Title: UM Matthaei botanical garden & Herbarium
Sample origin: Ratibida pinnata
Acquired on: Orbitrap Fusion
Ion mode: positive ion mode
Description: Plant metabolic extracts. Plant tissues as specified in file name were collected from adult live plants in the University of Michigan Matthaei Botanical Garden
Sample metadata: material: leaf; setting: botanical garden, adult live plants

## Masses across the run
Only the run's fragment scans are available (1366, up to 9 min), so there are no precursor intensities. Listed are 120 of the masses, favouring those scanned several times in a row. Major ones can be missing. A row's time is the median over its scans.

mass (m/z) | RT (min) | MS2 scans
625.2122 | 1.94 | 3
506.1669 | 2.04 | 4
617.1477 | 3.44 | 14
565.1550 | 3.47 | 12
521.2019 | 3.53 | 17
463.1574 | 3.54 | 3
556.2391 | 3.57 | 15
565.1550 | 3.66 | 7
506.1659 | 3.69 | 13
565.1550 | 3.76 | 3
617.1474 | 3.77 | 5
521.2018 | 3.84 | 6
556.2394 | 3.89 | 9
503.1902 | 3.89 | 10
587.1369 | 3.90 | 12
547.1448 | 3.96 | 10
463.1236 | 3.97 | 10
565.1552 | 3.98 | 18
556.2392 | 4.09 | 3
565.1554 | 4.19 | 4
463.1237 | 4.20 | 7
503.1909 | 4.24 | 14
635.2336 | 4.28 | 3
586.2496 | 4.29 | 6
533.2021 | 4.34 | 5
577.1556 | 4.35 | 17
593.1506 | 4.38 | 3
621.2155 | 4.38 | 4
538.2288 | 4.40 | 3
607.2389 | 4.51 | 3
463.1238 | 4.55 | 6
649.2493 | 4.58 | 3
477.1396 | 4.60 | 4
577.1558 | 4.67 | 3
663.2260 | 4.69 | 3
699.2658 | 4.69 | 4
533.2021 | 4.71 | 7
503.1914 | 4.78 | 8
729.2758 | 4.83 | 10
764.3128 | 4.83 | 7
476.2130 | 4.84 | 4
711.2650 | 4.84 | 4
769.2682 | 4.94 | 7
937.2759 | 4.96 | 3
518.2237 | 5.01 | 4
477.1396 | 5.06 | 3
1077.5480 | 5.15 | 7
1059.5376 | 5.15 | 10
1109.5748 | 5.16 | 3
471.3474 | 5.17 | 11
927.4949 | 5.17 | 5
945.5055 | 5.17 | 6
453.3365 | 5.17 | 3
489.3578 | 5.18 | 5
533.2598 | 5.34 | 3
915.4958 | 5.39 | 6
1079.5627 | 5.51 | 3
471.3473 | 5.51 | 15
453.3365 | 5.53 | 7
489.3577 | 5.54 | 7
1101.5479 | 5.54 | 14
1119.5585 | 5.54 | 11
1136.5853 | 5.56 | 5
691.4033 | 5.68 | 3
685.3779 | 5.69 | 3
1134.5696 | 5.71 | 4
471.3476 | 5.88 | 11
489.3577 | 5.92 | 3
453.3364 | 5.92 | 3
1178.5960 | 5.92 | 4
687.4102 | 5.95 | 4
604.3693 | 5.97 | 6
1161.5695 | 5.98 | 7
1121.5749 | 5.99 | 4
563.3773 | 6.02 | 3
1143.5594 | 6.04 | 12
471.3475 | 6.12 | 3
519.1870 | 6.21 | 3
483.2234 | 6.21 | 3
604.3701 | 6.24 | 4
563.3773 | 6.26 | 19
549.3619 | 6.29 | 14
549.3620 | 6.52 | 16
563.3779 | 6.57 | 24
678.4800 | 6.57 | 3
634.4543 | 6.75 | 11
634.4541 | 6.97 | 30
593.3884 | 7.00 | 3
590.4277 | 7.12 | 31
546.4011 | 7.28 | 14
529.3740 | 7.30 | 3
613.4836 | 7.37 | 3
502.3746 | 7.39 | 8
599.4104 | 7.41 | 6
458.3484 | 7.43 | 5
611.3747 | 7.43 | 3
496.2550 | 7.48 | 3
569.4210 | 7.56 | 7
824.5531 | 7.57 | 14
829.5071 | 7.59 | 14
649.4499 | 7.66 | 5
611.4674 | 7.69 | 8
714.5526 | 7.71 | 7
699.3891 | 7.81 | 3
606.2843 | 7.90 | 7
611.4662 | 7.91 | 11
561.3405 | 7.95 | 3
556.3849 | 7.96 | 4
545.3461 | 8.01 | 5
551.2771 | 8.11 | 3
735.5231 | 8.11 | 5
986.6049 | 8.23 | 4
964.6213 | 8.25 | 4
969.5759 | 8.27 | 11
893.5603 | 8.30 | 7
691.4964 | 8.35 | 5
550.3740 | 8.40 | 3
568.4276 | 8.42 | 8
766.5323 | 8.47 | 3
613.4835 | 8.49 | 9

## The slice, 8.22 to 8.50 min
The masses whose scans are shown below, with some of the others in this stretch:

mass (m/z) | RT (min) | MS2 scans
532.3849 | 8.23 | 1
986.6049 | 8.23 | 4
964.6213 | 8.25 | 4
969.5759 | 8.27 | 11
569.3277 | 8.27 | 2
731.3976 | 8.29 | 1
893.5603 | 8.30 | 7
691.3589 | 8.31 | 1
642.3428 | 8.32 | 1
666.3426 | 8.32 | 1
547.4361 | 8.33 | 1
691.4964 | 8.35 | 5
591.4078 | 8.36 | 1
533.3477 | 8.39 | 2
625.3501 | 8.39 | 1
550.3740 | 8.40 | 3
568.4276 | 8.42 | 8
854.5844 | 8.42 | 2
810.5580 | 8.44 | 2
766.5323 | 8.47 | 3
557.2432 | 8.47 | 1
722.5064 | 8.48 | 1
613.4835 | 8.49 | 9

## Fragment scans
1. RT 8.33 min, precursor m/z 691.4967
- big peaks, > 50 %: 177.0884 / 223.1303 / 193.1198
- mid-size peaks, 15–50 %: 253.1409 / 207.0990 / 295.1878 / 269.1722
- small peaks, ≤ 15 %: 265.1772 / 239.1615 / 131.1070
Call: Candidate ion formulas, none certain: C35H72NaO11+, score 0.09. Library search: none.

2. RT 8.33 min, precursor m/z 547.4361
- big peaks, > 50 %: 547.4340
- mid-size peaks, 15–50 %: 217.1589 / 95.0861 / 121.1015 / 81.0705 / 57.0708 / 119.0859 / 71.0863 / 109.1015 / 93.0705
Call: Ion formula probably C34H59O5+.
Annotated peaks: 547.4340 C34H59O5+ precursor | 217.1589 C15H21O+ | 121.1015 C9H13+ | 119.0859 C9H11+ | 109.1015 C8H13+ | 95.0861 C7H11+ | 93.0705 C7H9+ | 81.0705 C6H9+ | 71.0863 C5H11+ | 57.0708 C4H9+

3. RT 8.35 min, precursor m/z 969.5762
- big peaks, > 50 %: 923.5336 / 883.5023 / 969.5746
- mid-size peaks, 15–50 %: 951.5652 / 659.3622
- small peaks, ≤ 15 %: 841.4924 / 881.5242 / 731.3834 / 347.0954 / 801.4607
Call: Precursor loses H2O to 951.5652, C2H6O to 923.5336. Formula: undetermined. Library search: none.

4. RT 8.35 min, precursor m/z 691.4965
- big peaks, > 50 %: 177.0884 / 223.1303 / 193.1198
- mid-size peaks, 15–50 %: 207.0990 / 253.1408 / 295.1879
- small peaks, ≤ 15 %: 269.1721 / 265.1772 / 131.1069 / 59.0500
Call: Candidate ion formulas, none certain: C35H72NaO11+, score 0.08. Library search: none.

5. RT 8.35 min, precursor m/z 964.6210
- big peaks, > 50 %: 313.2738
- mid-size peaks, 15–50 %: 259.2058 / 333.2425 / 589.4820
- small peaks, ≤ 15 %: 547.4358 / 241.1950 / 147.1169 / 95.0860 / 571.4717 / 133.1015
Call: Fragments with one fitting formula: 147.1169 C11H15+, 133.1015 C10H13+, 95.0860 C7H11+. Formula: undetermined. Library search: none.

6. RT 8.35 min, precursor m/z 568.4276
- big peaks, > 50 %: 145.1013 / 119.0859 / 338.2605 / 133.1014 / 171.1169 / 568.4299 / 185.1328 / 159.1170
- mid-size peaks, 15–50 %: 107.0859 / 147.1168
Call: Fragments with one fitting formula: 171.1169 C13H15+, 159.1170 C12H15+, 147.1168 C11H15+, 145.1013 C11H13+, 133.1014 C10H13+, 119.0859 C9H11+, 107.0859 C8H11+. Candidate ion formulas, none certain: C36H59NO2P+, score 0.17. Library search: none.

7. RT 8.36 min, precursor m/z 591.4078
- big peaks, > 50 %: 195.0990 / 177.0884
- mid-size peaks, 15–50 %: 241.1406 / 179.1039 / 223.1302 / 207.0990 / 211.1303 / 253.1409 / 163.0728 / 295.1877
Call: Candidate ion formulas, none certain: C29H60NaO10+, score 0.10. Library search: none.

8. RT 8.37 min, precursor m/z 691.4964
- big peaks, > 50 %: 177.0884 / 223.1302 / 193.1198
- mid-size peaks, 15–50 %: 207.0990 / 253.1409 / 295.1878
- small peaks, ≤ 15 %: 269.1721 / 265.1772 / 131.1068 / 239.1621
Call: Formula: undetermined. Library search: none.

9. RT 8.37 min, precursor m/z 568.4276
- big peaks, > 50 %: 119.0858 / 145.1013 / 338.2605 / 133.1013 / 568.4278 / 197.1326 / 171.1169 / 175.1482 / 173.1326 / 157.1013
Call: Fragments with one fitting formula: 173.1326 C13H17+, 171.1169 C13H15+, 157.1013 C12H13+, 145.1013 C11H13+, 133.1013 C10H13+, 119.0858 C9H11+. Candidate ion formulas, none certain: C36H59NO2P+, score 0.25. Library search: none.

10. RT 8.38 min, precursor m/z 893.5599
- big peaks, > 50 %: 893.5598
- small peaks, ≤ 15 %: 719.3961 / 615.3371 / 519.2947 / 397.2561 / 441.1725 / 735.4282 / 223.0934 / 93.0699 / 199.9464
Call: Fragments with one fitting formula: 93.0699 C7H9+. Formula: undetermined. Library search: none.

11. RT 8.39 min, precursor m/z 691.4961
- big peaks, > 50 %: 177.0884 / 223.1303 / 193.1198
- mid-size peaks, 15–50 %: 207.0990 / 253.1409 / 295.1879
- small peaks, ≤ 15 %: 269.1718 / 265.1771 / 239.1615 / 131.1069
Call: Formula: undetermined. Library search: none.

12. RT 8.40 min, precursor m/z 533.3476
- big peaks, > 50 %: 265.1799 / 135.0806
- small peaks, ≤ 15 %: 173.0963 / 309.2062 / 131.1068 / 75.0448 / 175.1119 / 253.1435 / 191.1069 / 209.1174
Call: Likely CCCCOCCOCC(O)COc1ccc(C(C)(C)c2ccc(OCC(O)COCCCC)cc2)cc1 (C31H48O7, [M+H]+). Confidence 0.74. Likely class: Benzene and substituted derivatives.
Possible structures for C31H48O7 [M+H]+ (probability): 0.74 CCCCOCCOCC(O)COc1ccc(C(C)(C)c2ccc(OCC(O)COCCCC)cc2)cc1 | 0.26 something else
Annotated peaks: 309.2062 C18H29O4+ (piece *C(C)(C)c1ccc(OCC(O)COCCOCCCC)cc1) | 265.1799 C16H25O3+ (piece *C(C)(C)c1ccc(OCC(O)COCCCC)cc1) | 253.1435 C14H21O4+ | 191.1069 C12H15O2+ | 175.1119 C12H15O+ | 173.0963 C12H13O+ | 135.0806 C9H11O+ | 131.1068 C7H15O2+ | 75.0448 C3H7O2+

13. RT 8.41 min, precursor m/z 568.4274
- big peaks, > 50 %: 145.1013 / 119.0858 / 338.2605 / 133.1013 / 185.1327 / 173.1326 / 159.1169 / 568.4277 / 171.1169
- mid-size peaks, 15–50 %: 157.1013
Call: Fragments with one fitting formula: 173.1326 C13H17+, 171.1169 C13H15+, 159.1169 C12H15+, 157.1013 C12H13+, 145.1013 C11H13+, 133.1013 C10H13+, 119.0858 C9H11+. Candidate ion formulas, none certain: C36H59NO2P+, score 0.13. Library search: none.

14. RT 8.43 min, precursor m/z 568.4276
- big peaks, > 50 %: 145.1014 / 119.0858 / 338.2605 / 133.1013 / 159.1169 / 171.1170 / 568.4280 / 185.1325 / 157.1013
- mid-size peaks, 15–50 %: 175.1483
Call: Fragments with one fitting formula: 171.1170 C13H15+, 159.1169 C12H15+, 157.1013 C12H13+, 145.1014 C11H13+, 133.1013 C10H13+, 119.0858 C9H11+. Candidate ion formulas, none certain: C36H59NO2P+, score 0.18. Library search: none.

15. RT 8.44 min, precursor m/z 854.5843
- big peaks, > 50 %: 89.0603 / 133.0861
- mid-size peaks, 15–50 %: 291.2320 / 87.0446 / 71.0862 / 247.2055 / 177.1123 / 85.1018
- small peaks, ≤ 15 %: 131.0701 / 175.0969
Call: [M+NH4]+ of C43H80O15; a weak lead is CCCCCCCCCc1ccc(OCCOCCOCCOCCOCCOCCOCCOCCOCCOCCOCCOCCOCCOCCO)cc1 or something close to it. Confidence 0.52.
Possible structures for C43H80O15 [M+NH4]+ (probability): 0.33 CCCCCCCCCc1ccc(OCCOCCOCCOCCOCCOCCOCCOCCOCCOCCOCCOCCOCCOCCO)cc1 | 0.06 CCC(C)CCC(CC)c1ccc(OCCOCCOCCOCCOCCOCCOCCOCCOCCOCCOCCOCCOCCOCCO)cc1 | 0.04 CCCCCCC(C)(C)c1ccc(OCCOCCOCCOCCOCCOCCOCCOCCOCCOCCOCCOCCOCCOCCO)cc1 | 0.57 something else
Annotated peaks: 291.2320 C19H31O2+ | 247.2055 C17H27O+ | 177.1123 C8H17O4+ | 175.0969 C8H15O4+ | 133.0861 C6H13O3+ | 131.0701 C6H11O3+ | 89.0603 C4H9O2+ | 87.0446 C4H7O2+ | 85.1018 C6H13+ | 71.0862 C5H11+

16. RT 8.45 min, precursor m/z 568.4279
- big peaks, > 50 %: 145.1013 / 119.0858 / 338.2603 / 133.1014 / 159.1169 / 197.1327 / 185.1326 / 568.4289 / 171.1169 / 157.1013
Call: Fragments with one fitting formula: 171.1169 C13H15+, 159.1169 C12H15+, 157.1013 C12H13+, 145.1013 C11H13+, 133.1014 C10H13+, 119.0858 C9H11+. Candidate ion formulas, none certain: C36H59NO2P+, score 0.17. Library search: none.

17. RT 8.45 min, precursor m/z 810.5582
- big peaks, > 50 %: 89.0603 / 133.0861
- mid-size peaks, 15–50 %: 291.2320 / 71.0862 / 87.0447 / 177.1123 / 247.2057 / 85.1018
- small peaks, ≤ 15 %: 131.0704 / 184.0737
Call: [M+NH4]+ of C41H76O14; a weak lead is CCCCCCCCCc1ccc(OCCOCCOCCOCCOCCOCCOCCOCCOCCOCCOCCOCCOCCO)cc1 or something close to it. Confidence 0.52.
Possible structures for C41H76O14 [M+NH4]+ (probability): 0.23 CCCCCCCCCc1ccc(OCCOCCOCCOCCOCCOCCOCCOCCOCCOCCOCCOCCOCCO)cc1 | 0.05 CCCCCCC(C)(C)c1ccc(OCCOCCOCCOCCOCCOCCOCCOCCOCCOCCOCCOCCOCCO)cc1 | 0.05 CCC(C)CCC(CC)c1ccc(OCCOCCOCCOCCOCCOCCOCCOCCOCCOCCOCCOCCOCCO)cc1 | 0.03 CCCCCC(C)(CC)c1ccc(OCCOCCOCCOCCOCCOCCOCCOCCOCCOCCOCCOCCOCCO)cc1 | 0.64 something else
Annotated peaks: 291.2320 C19H31O2+ | 247.2057 C17H27O+ | 177.1123 C8H17O4+ | 133.0861 C6H13O3+ | 131.0704 C6H11O3+ | 89.0603 C4H9O2+ | 87.0447 C4H7O2+ | 85.1018 C6H13+ | 71.0862 C5H11+

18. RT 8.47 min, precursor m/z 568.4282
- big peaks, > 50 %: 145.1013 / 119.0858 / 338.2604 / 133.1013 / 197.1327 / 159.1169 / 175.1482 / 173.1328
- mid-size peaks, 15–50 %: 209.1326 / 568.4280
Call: Fragments with one fitting formula: 173.1328 C13H17+, 159.1169 C12H15+, 145.1013 C11H13+, 133.1013 C10H13+, 119.0858 C9H11+. Candidate ion formulas, none certain: C36H59NO2P+, score 0.18. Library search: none.

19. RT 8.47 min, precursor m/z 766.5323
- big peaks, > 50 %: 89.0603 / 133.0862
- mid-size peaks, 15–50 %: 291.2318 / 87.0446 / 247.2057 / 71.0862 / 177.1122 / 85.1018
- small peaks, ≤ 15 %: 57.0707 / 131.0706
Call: [M+NH4]+ of C39H72O13; a weak lead is CCCCCCCCCc1ccc(OCCOCCOCCOCCOCCOCCOCCOCCOCCOCCOCCOCCO)cc1 or something close to it. Confidence 0.52.
Possible structures for C39H72O13 [M+NH4]+ (probability): 0.33 CCCCCCCCCc1ccc(OCCOCCOCCOCCOCCOCCOCCOCCOCCOCCOCCOCCO)cc1 | 0.04 CCCCCCC(C)(C)c1ccc(OCCOCCOCCOCCOCCOCCOCCOCCOCCOCCOCCOCCO)cc1 | 0.63 something else
Annotated peaks: 291.2318 C19H31O2+ | 247.2057 C17H27O+ | 177.1122 C8H17O4+ | 133.0862 C6H13O3+ | 131.0706 C6H11O3+ | 89.0603 C4H9O2+ | 87.0446 C4H7O2+ | 85.1018 C6H13+ | 71.0862 C5H11+ | 57.0707 C4H9+

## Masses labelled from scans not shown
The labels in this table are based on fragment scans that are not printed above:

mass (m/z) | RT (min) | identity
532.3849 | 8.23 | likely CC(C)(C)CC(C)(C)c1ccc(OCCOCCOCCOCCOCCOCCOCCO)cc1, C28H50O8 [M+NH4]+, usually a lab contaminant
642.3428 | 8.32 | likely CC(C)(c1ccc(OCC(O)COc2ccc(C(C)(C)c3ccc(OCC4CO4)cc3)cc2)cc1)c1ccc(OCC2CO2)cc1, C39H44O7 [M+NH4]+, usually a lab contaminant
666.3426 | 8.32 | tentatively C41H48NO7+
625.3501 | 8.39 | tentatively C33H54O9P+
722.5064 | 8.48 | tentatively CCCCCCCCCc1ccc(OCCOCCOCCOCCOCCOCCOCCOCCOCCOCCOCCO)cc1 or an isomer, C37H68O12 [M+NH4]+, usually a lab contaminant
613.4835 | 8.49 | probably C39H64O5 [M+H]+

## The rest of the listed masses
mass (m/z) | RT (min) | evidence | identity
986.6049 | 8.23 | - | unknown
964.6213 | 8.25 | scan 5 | unknown
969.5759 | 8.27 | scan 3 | unknown
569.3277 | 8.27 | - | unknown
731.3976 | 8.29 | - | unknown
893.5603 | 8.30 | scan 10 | unknown
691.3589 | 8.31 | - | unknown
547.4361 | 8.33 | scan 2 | tentatively C34H59O5+
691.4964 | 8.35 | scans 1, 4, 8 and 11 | unknown
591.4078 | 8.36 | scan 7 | unknown
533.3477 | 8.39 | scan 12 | likely CCCCOCCOCC(O)COc1ccc(C(C)(C)c2ccc(OCC(O)COCCCC)cc2)cc1, C31H48O7 [M+H]+, usually a lab contaminant
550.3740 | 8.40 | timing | probably [M+NH4]+ of the molecule that gives 533.3477 (C31H48O7), usually a lab contaminant
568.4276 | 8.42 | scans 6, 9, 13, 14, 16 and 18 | unknown
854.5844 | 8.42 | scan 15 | tentatively CCCCCCCCCc1ccc(OCCOCCOCCOCCOCCOCCOCCOCCOCCOCCOCCOCCOCCOCCO)cc1 or an isomer, C43H80O15 [M+NH4]+, usually a lab contaminant
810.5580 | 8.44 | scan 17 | tentatively CCCCCCCCCc1ccc(OCCOCCOCCOCCOCCOCCOCCOCCOCCOCCOCCOCCOCCO)cc1 or an isomer, C41H76O14 [M+NH4]+, usually a lab contaminant
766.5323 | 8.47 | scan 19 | tentatively CCCCCCCCCc1ccc(OCCOCCOCCOCCOCCOCCOCCOCCOCCOCCOCCOCCO)cc1 or an isomer, C39H72O13 [M+NH4]+, usually a lab contaminant
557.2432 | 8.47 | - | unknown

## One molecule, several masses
- At 8.39 min, 2 masses probably come from one molecule, likely CCCCOCCOCC(O)COc1ccc(C(C)(C)c2ccc(OCC(O)COCCCC)cc2)cc1 (C31H48O7), usually a lab contaminant: 533.3477 [M+H]+ and 550.3740 [M+NH4]+.